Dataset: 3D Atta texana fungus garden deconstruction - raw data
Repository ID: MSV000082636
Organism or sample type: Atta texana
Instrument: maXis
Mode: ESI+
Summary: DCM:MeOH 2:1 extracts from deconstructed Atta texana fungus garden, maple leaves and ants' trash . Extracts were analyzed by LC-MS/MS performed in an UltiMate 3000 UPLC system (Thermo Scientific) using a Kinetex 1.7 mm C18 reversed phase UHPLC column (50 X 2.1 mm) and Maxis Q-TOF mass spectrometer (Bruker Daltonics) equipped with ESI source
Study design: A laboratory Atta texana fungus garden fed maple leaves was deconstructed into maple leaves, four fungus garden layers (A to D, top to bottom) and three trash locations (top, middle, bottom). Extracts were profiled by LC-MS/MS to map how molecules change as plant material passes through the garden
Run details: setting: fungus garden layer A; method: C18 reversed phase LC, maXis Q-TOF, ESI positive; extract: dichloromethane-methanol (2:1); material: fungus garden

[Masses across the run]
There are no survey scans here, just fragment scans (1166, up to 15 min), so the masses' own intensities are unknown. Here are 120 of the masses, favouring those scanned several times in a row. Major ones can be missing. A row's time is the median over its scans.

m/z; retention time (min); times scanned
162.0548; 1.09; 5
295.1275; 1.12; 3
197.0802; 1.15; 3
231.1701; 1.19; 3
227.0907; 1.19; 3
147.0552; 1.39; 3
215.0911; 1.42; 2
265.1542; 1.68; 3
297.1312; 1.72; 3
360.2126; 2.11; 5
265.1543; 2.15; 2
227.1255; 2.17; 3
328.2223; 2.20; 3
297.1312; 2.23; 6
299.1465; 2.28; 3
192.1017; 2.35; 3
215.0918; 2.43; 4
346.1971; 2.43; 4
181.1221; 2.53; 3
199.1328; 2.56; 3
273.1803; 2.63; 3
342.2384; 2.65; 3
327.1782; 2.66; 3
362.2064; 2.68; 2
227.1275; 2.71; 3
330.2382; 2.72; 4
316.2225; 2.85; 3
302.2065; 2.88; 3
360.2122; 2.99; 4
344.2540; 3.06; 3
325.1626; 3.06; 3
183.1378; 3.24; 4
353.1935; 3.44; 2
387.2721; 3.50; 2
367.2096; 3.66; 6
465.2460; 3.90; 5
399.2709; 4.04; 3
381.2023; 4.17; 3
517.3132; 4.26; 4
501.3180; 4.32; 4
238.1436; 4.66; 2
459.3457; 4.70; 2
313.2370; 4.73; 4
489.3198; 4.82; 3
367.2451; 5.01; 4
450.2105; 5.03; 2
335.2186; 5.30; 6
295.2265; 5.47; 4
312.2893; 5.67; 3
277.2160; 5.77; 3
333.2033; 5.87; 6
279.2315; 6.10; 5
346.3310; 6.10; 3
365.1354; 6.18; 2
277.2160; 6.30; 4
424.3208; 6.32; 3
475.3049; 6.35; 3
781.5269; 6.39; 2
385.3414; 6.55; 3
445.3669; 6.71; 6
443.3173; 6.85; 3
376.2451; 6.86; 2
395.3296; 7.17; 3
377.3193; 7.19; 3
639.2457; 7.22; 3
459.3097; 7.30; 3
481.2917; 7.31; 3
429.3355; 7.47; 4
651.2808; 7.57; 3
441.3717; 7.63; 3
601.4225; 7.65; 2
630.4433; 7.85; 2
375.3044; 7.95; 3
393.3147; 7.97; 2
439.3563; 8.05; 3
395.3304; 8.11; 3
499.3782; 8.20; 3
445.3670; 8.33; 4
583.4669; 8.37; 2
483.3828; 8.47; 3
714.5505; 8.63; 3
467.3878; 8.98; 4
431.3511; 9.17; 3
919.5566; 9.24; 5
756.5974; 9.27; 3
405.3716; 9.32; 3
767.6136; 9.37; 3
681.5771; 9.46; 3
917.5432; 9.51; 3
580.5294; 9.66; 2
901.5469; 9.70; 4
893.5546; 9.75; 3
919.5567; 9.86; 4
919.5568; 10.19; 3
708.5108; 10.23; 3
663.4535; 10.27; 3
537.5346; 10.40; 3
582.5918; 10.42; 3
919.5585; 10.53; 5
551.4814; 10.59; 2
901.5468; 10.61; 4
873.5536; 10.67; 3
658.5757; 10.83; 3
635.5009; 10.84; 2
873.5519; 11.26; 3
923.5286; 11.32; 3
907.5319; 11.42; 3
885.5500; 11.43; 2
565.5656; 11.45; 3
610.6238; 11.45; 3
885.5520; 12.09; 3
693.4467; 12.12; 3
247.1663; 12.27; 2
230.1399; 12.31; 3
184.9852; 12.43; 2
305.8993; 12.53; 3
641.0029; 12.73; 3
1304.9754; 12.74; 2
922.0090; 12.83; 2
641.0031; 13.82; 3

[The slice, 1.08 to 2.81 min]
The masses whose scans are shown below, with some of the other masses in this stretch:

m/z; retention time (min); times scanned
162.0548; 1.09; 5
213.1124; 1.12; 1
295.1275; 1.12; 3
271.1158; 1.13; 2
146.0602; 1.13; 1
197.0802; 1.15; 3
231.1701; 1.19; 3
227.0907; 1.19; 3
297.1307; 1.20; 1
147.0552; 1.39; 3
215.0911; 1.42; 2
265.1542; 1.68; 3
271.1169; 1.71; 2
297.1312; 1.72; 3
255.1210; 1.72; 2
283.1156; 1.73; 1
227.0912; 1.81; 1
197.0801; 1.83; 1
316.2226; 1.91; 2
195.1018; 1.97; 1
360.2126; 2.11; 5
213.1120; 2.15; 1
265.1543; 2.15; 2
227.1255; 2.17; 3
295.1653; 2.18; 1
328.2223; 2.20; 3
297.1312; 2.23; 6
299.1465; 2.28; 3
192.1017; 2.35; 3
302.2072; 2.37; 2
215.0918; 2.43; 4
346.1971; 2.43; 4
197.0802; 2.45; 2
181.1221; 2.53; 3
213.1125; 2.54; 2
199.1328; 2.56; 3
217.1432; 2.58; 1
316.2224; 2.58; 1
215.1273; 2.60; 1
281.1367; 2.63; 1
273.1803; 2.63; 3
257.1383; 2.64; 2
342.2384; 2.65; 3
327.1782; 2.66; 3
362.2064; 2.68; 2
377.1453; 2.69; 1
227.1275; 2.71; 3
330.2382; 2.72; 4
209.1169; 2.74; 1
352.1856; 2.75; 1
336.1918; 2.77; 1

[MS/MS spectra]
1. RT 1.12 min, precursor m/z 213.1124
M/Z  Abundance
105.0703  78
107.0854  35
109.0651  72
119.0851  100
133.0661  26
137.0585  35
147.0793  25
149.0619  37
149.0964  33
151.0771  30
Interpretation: Ion C11H17O4+, likely [M+H]+ of C11H16O4; structure open. (p = 0.91).
Annotated peaks: m/z 105.0703 C8H9+ loss of C3H8O4; m/z 107.0854 C8H11+ loss of C3H6O4; m/z 109.0651 C7H9O+ loss of C4H8O3; m/z 119.0851 C9H11+ loss of C2H6O4; m/z 149.0964 C10H13O+ loss of CH2O2 + H2O

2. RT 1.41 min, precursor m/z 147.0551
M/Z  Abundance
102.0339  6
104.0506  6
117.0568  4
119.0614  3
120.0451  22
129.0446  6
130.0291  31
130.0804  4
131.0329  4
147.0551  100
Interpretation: Ion C8H7N2O+, likely [M+H]+ of C8H6N2O; structure open. (p = 0.97).
Annotated peaks: m/z 102.0339 C7H4N+ loss of CH3NO; m/z 120.0451 C7H6NO+ loss of HCN; m/z 129.0446 C8H5N2+ loss of H2O; m/z 147.0551 C8H7N2O+ precursor
Chance of each structure for C8H6N2O [M+H]+: 12% 4-quinazolinol, Oc1ncnc2ccccc12; 4% 2H-phthalazin-1-one, O=c1[nH]ncc2ccccc12; 84% none of these

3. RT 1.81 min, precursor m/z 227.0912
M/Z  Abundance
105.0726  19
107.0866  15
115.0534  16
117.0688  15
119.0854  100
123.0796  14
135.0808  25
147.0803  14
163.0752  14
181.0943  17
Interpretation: The ion is C11H15O5+. (p = 0.94).
Annotated peaks: m/z 115.0534 C9H7+; m/z 117.0688 C9H9+ loss of C2H6O5; m/z 119.0854 C9H11+ loss of C2H4O5; m/z 123.0796 C8H11O+ loss of C3H4O4; m/z 135.0808 C9H11O+ loss of C2H4O4; m/z 147.0803 C10H11O+ loss of CH4O4; m/z 163.0752 C10H11O2+ loss of CH2O2 + H2O

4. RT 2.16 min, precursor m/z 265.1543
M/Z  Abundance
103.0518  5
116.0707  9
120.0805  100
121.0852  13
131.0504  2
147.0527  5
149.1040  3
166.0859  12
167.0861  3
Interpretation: Ion C14H21N2O3+, likely [M+H]+ of C14H20N2O3; structure open. (p = 0.94). Likely class: Carboxylic acids and derivatives.
Annotated peaks: m/z 116.0707 C5H10NO2+ loss of C9H11NO; m/z 120.0805 C8H10N+ loss of C6H11NO3; m/z 166.0859 C9H12NO2+ loss of C5H9NO

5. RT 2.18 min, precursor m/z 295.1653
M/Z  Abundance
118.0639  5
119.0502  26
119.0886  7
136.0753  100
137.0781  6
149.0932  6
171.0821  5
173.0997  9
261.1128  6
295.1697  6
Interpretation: Ion C15H23N2O4+, likely [M+H]+ of C15H22N2O4; structure open. (p = 0.98). Likely class: Carboxylic acids and derivatives.
Annotated peaks: m/z 136.0753 C8H10NO+ loss of C7H13NO3

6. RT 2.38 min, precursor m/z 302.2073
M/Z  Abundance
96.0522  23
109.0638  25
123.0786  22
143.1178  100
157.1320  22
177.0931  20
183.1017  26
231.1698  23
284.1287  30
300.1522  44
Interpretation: Ion formula probably C14H28N3O4+. This spectrum alone may not be enough to confirm it. (p = 0.59).
Annotated peaks: m/z 109.0638 C7H9O+ loss of C7H19N3O3; m/z 123.0786 C6H9N3+•; m/z 143.1178 C7H15N2O+ loss of C7H13NO3; m/z 183.1017 C10H15O3+ loss of C4H13N3O; m/z 231.1698 C11H23N2O3+ loss of C3H5NO

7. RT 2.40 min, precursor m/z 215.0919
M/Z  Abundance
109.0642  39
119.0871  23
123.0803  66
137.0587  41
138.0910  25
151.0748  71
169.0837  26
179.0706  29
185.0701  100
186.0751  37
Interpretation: Ion formula probably C10H15O5+. Another ion of the same compound would help confirm this.

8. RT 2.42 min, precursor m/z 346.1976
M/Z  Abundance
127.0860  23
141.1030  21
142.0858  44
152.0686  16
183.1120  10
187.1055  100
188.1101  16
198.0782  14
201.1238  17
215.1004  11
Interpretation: Ion C15H28N3O6+, likely [M+H]+ of C15H27N3O6; structure open. This scan alone may not settle the call. (p = 0.89).
Annotated peaks: m/z 127.0860 C6H11N2O+; m/z 141.1030 C7H13N2O+; m/z 142.0858 C7H12NO2+; m/z 183.1120 C9H15N2O2+ loss of C6H13NO4; m/z 198.0782 C12H10N2O+•; m/z 201.1238 C9H17N2O3+ loss of C6H11NO3

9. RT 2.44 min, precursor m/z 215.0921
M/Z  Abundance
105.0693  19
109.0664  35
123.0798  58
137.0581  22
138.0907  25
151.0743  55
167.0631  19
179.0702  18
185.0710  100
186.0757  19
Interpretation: Ion formula probably C10H15O5+. Another ion of the same compound would help confirm this. Some main peaks are unassigned, so the spectrum may be mixed.

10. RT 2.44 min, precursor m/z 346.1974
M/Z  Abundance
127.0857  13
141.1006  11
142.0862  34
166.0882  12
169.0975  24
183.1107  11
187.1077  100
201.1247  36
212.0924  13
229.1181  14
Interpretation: Ion formula probably C15H28N3O6+. (p = 0.60).
Annotated peaks: m/z 127.0857 C6H11N2O+; m/z 142.0862 C7H12NO2+; m/z 169.0975 C8H13N2O2+ loss of C7H15NO4; m/z 187.1077 C8H15N2O3+ loss of C7H13NO3; m/z 212.0924 C10H14NO4+ loss of C5H14N2O2; m/z 229.1181 C10H17N2O4+ loss of C5H11NO2
Chance of each structure for C15H27N3O6 [M+H]+: 20% Val-Asp-Ile, CCC(C)C(NC(=O)C(CC(=O)O)NC(=O)C(N)C(C)C)C(=O)O; 7% Leu-Asp-Val, CC(C)CC(N)C(=O)NC(CC(=O)O)C(=O)NC(C(=O)O)C(C)C; 5% Asp-Val-Leu, CC(C)CC(NC(=O)C(NC(=O)C(N)CC(=O)O)C(C)C)C(=O)O; 3% Asp-Val-Ile, CCC(C)C(NC(=O)C(NC(=O)C(N)CC(=O)O)C(C)C)C(=O)O; 3% Ile-Asp-Val, CCC(C)C(N)C(=O)NC(CC(=O)O)C(=O)NC(C(=O)O)C(C)C; 62% none of these

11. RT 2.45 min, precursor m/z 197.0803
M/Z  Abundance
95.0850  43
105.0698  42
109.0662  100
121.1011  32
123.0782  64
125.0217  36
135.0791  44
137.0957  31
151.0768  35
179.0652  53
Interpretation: Small ions: 105.0698 C8H9+, 95.0850 C7H11+. No confident formula. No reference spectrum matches.

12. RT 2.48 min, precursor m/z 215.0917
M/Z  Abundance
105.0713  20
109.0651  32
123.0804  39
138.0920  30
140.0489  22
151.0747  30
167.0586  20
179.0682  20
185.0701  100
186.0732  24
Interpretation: Ion formula probably C10H15O5+. Another ion of the same compound would help confirm this. Some main peaks are unassigned, so the spectrum may be mixed.

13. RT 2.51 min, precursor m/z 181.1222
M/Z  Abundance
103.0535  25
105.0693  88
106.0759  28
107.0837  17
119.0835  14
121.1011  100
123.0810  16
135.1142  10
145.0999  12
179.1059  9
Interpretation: The ion is C11H17O2+. This scan alone may not settle the call. (p = 0.97).
Annotated peaks: m/z 103.0535 C8H7+; m/z 105.0693 C8H9+ loss of C3H8O2; m/z 123.0810 C8H11O+ loss of C3H6O

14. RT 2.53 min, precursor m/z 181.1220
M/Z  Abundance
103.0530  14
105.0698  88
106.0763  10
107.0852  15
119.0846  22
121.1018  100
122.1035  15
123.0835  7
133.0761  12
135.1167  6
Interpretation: Ion C11H17O2+, likely [M+H]+ of C11H16O2; structure open. This scan alone may not settle the call. (p = 0.74).
Annotated peaks: m/z 105.0698 C8H9+ loss of C3H8O2; m/z 107.0852 C8H11+ loss of C3H6O2; m/z 119.0846 C9H11+ loss of C2H6O2; m/z 135.1167 C10H15+ loss of CH2O2

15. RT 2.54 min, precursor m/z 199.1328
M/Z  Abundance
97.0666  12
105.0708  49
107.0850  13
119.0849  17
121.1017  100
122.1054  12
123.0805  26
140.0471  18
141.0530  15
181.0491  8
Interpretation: The ion is C11H19O3+. This scan alone may not settle the call. (p = 0.95).
Annotated peaks: m/z 107.0850 C8H11+ loss of C3H8O3; m/z 119.0849 C9H11+; m/z 123.0805 C8H11O+ loss of C3H8O2

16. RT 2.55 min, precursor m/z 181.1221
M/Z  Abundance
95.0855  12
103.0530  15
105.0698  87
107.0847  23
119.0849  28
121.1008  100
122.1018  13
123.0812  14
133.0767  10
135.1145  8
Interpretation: The ion is C11H17O2+. (p = 0.99).
Annotated peaks: m/z 95.0855 C7H11+ loss of C4H6O2; m/z 105.0698 C8H9+ loss of C3H8O2; m/z 107.0847 C8H11+ loss of C3H6O2; m/z 119.0849 C9H11+ loss of C2H6O2; m/z 123.0812 C8H11O+ loss of C3H6O

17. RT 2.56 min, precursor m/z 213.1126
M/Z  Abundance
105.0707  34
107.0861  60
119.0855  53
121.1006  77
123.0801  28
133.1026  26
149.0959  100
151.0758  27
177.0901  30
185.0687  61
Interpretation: Ion formula probably C11H17O4+. (p = 0.83).
Annotated peaks: m/z 105.0707 C8H9+ loss of C3H8O4; m/z 107.0861 C8H11+ loss of C3H6O4; m/z 119.0855 C9H11+ loss of C2H6O4; m/z 123.0801 C8H11O+ loss of C3H6O3; m/z 149.0959 C10H13O+ loss of CH2O2 + H2O; m/z 151.0758 C9H11O2+ loss of C2H6O2; m/z 177.0901 C11H13O2+ loss of 2 H2O

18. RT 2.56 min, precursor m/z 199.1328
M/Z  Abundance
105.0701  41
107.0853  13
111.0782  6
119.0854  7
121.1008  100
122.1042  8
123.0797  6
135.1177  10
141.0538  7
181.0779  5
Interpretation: Ion C11H19O3+, likely [M+H]+ of C11H18O3; structure open. (p = 0.83).
Annotated peaks: m/z 105.0701 C8H9+; m/z 107.0853 C8H11+ loss of C3H8O3; m/z 119.0854 C9H11+; m/z 123.0797 C8H11O+ loss of C3H8O2; m/z 135.1177 C10H15+ loss of CH2O2 + H2O; m/z 141.0538 C7H9O3+ loss of C4H10
Chance of each structure for C11H18O3 [M+H]+: 23% CC1(C)CC(O)CC2(C)OC(=O)CC12; 77% none of these

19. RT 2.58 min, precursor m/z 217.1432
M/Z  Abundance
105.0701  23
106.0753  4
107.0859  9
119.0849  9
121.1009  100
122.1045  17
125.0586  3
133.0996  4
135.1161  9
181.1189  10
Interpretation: Ion C11H21O4+, likely [M+H]+ of C11H20O4; structure open. (p = 0.97).
Annotated peaks: m/z 105.0701 C8H9+; m/z 107.0859 C8H11+; m/z 119.0849 C9H11+; m/z 135.1161 C10H15+

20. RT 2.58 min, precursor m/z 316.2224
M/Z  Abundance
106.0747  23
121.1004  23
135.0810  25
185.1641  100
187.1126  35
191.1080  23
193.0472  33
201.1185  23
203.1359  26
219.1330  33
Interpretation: Ion formula probably C15H30N3O4+. This spectrum alone may not be enough to confirm it.

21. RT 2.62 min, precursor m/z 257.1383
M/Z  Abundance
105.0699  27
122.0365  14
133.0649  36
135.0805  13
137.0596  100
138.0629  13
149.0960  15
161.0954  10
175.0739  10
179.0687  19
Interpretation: Ion C13H21O5+, likely [M+H]+ of C13H20O5; structure open. (p = 0.77).
Annotated peaks: m/z 105.0699 C8H9+ loss of C5H12O5; m/z 122.0365 C7H6O2+•; m/z 133.0649 C9H9O+; m/z 135.0805 C9H11O+ loss of C4H10O4; m/z 137.0596 C8H9O2+ loss of C5H12O3; m/z 149.0960 C10H13O+ loss of C3H8O4; m/z 161.0954 C11H13O+
Chance of each structure for C13H20O5 [M+H]+: 10% 2-[4-(3-Hydroxypropyl)-2-methoxyphenoxy]-1,3-propanediol, COc1cc(CCCO)ccc1OC(CO)CO; 90% none of these

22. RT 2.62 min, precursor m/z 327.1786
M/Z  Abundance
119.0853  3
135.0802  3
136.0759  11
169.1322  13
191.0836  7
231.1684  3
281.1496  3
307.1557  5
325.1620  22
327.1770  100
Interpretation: Ion formula probably C16H24N4NaO2+. This scan alone may not settle the call.

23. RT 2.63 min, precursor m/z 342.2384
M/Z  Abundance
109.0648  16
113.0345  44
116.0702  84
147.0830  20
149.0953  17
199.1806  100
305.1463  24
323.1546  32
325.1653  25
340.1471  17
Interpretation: Ion C17H32N3O4+, likely [M+H]+ of C17H31N3O4; structure open. (p = 0.83).
Annotated peaks: m/z 109.0648 C7H9O+; m/z 113.0345 C4H5N2O2+; m/z 116.0702 C5H10NO2+; m/z 149.0953 C10H13O+ loss of C7H19N3O3; m/z 199.1806 C11H23N2O+ loss of C6H9NO3
Chance of each structure for C17H31N3O4 [M+H]+: 20% Ile-Leu-Pro, CCC(C)C(N)C(=O)NC(CC(C)C)C(=O)N1CCCC1C(=O)O; 18% Leu-Leu-Pro, CC(C)CC(N)C(=O)NC(CC(C)C)C(=O)N1CCCC1C(=O)O; 6% Ile-Ile-Pro, CCC(C)C(N)C(=O)NC(C(=O)N1CCCC1C(=O)O)C(C)CC; 5% Leu-Ile-Pro, CCC(C)C(NC(=O)C(N)CC(C)C)C(=O)N1CCCC1C(=O)O; 51% none of these

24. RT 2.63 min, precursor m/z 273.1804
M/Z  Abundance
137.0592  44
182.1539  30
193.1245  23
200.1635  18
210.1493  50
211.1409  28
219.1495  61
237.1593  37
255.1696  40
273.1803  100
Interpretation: Ion formula probably C13H25N2O4+. This scan alone may not settle the call. (p = 0.79).
Annotated peaks: m/z 137.0592 C8H9O2+; m/z 182.1539 C11H20NO+ loss of C2H5NO3; m/z 200.1635 C11H22NO2+ loss of C2H3NO2; m/z 210.1493 C12H20NO2+ loss of CH5NO2; m/z 219.1495 C13H19N2O+ loss of 3 H2O; m/z 237.1593 C13H21N2O2+ loss of 2 H2O; m/z 255.1696 C13H23N2O3+ loss of H2O; m/z 273.1803 C13H25N2O4+ precursor

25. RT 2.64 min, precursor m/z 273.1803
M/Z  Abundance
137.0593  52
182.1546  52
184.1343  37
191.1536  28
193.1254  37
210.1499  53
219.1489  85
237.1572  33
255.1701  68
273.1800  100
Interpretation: Ion formula probably C13H25N2O4+. This scan alone may not settle the call. (p = 0.79).
Annotated peaks: m/z 137.0593 C8H9O2+; m/z 182.1546 C11H20NO+ loss of C2H5NO3; m/z 191.1536 C12H19N2+; m/z 219.1489 C13H19N2O+ loss of 3 H2O; m/z 255.1701 C13H23N2O3+ loss of H2O; m/z 273.1800 C13H25N2O4+ precursor

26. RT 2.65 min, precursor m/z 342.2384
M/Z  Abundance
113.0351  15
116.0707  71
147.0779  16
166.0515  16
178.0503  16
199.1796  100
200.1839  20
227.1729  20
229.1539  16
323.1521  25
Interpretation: Ion C17H32N3O4+, likely [M+H]+ of C17H31N3O4; structure open. (p = 0.80).
Annotated peaks: m/z 113.0351 C4H5N2O2+; m/z 116.0707 C5H10NO2+; m/z 178.0503 C9H8NO3+; m/z 199.1796 C11H23N2O+ loss of C6H9NO3; m/z 229.1539 C11H21N2O3+ loss of C6H11NO
Chance of each structure for C17H31N3O4 [M+H]+: 20% Leu-Leu-Pro, CC(C)CC(N)C(=O)NC(CC(C)C)C(=O)N1CCCC1C(=O)O; 16% Ile-Leu-Pro, CCC(C)C(N)C(=O)NC(CC(C)C)C(=O)N1CCCC1C(=O)O; 9% Ile-Ile-Pro, CCC(C)C(N)C(=O)NC(C(=O)N1CCCC1C(=O)O)C(C)CC; 8% Leu-Ile-Pro, CCC(C)C(NC(=O)C(N)CC(C)C)C(=O)N1CCCC1C(=O)O; 47% none of these

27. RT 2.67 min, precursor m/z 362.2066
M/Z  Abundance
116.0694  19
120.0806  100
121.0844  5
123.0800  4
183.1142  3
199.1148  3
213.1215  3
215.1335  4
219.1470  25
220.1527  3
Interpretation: Ion C19H28N3O4+, likely [M+H]+ of C19H27N3O4; structure open. (p = 0.84). Likely class: Carboxylic acids and derivatives.
Annotated peaks: m/z 120.0806 C8H10N+; m/z 123.0800 C8H11O+
Chance of each structure for C19H27N3O4 [M+H]+: 20% Phe-Val-Pro, CC(C)C(NC(=O)C(N)Cc1ccccc1)C(=O)N1CCCC1C(=O)O; 13% Val-Phe-Pro, CC(C)C(N)C(=O)NC(Cc1ccccc1)C(=O)N1CCCC1C(=O)O; 67% none of these

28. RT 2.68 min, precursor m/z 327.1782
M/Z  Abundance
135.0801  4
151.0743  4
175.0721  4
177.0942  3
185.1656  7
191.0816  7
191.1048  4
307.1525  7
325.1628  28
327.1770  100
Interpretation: Ion formula probably C16H24N4NaO2+. This scan alone may not settle the call.

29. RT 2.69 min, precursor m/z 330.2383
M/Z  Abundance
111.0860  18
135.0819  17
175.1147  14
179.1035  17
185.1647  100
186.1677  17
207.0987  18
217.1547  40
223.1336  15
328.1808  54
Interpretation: Ion formula probably C16H32N3O4+.

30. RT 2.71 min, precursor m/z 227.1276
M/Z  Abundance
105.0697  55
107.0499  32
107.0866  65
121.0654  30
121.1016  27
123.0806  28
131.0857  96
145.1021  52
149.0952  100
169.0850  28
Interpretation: [M+H]+ of C12H18O4; best candidate, uncertain: 12-hydroxyjasmonic acid, O=C(O)CC1CCC(=O)C1CC=CCCO. (p = 0.52). Likely class: Fatty Acyls.
Annotated peaks: m/z 105.0697 C8H9+ loss of C4H10O4; m/z 107.0499 C7H7O+ loss of C5H12O3; m/z 121.0654 C8H9O+ loss of C4H10O3; m/z 123.0806 C8H11O+ loss of C4H8O3; m/z 131.0857 C10H11+; m/z 149.0952 C10H13O+ loss of C2H6O3; m/z 169.0850 C9H13O3+ loss of C3H6O
Chance of each structure for C12H18O4 [M+H]+: 52% 12-hydroxyjasmonic acid, O=C(O)CC1CCC(=O)C1CC=CCCO; 7% 4'-hydroxyjasmonic acid, CC(O)C=CCC1C(=O)CCC1CC(=O)O; 3% 8-hydroxyjasmonic acid, CCC=CC(O)C1C(=O)CCC1CC(=O)O; 38% none of these

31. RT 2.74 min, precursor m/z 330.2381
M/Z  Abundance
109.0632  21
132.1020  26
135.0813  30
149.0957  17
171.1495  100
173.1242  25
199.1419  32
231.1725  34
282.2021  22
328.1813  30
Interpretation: Ion C16H32N3O4+, likely [M+H]+ of C16H31N3O4; structure open. This scan alone may not settle the call. (p = 0.87).
Annotated peaks: m/z 109.0632 C5H7N3+•; m/z 132.1020 C6H14NO2+ loss of C10H18N2O2; m/z 135.0813 C9H11O+; m/z 149.0957 C10H13O+; m/z 171.1495 C9H19N2O+ loss of C7H13NO3; m/z 231.1725 C14H21N3+•
Chance of each structure for C16H31N3O4 [M+H]+: 31% Val-Val-Ile, CCC(C)C(NC(=O)C(NC(=O)C(N)C(C)C)C(C)C)C(=O)O; 69% none of these

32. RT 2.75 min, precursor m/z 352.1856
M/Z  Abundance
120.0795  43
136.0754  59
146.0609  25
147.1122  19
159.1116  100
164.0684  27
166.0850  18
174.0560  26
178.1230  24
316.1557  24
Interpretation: Small ions: 147.1122 C6H15N2O2+. No confident formula. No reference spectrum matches.

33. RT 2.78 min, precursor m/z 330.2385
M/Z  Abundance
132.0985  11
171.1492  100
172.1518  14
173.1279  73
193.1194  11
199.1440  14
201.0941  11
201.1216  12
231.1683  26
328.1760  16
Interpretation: Ion C16H32N3O4+, likely [M+H]+ of C16H31N3O4; structure open. (p = 0.82).
Annotated peaks: m/z 171.1492 C9H19N2O+ loss of C7H13NO3; m/z 173.1279 C8H17N2O2+ loss of C8H15NO2; m/z 199.1440 C10H19N2O2+ loss of C6H13NO2
Chance of each structure for C16H31N3O4 [M+H]+: 26% Val-Val-Ile, CCC(C)C(NC(=O)C(NC(=O)C(N)C(C)C)C(C)C)C(=O)O; 4% COC(=O)C(NC(=O)C(NC(=O)C(N)C(C)C)C(C)C)C(C)C; 70% none of these

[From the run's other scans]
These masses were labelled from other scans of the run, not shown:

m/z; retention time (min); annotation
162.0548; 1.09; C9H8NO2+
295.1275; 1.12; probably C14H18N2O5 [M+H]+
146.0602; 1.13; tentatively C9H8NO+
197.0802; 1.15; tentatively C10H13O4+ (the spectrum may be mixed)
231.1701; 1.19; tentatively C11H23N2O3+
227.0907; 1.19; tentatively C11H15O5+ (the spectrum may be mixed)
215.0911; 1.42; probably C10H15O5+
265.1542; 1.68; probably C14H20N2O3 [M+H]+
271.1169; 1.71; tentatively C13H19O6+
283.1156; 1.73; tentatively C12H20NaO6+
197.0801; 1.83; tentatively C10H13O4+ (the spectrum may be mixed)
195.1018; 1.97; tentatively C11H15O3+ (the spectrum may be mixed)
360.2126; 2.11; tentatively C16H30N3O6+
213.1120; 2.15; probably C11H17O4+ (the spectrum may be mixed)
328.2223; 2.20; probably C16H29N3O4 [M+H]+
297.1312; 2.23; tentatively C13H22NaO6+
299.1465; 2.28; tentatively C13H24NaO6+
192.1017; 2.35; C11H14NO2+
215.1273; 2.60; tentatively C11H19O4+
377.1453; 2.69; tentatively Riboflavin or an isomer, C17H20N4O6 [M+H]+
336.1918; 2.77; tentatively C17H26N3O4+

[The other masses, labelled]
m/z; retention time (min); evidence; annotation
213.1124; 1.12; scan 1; probably C11H16O4 [M+H]+
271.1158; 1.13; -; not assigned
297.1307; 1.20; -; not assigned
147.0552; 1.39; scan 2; probably C8H6N2O [M+H]+
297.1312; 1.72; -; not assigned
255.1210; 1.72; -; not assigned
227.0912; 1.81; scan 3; C11H15O5+
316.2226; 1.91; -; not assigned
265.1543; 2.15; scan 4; probably C14H20N2O3 [M+H]+
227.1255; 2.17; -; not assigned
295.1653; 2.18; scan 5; probably C15H22N2O4 [M+H]+
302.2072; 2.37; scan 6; tentatively C14H28N3O4+
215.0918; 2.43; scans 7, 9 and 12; tentatively C10H15O5+
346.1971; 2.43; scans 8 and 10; probably C15H27N3O6 [M+H]+
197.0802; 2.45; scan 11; not assigned
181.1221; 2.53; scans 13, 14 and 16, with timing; probably [M+H-2H2O]+ of the molecule that gives 217.1432 (C11H20O4)
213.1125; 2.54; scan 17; tentatively C11H17O4+
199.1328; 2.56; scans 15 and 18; probably C11H18O3 [M+H]+
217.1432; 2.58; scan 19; probably C11H20O4 [M+H]+
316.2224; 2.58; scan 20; tentatively C15H30N3O4+
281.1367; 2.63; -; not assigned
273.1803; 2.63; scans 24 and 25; tentatively C13H25N2O4+
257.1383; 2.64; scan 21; probably C13H20O5 [M+H]+
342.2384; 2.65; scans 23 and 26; probably C17H31N3O4 [M+H]+
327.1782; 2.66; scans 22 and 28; tentatively C16H24N4NaO2+
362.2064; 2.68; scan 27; probably C19H27N3O4 [M+H]+
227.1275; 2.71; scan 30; tentatively 12-hydroxyjasmonic acid, C12H18O4 [M+H]+
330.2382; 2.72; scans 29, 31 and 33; probably C16H31N3O4 [M+H]+
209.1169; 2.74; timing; probably [M+H-H2O]+ of the molecule that gives 227.1275 (tentatively 12-hydroxyjasmonic acid)
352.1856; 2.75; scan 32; not assigned

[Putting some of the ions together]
- At 2.58 min, 2 masses probably come from one molecule, C11H20O4: 217.1432 [M+H]+ and 181.1221 [M+H-2H2O]+.
- At 2.71 min, 2 masses probably come from one molecule, tentatively 12-hydroxyjasmonic acid (C12H18O4): 227.1275 [M+H]+ and 209.1169 [M+H-H2O]+.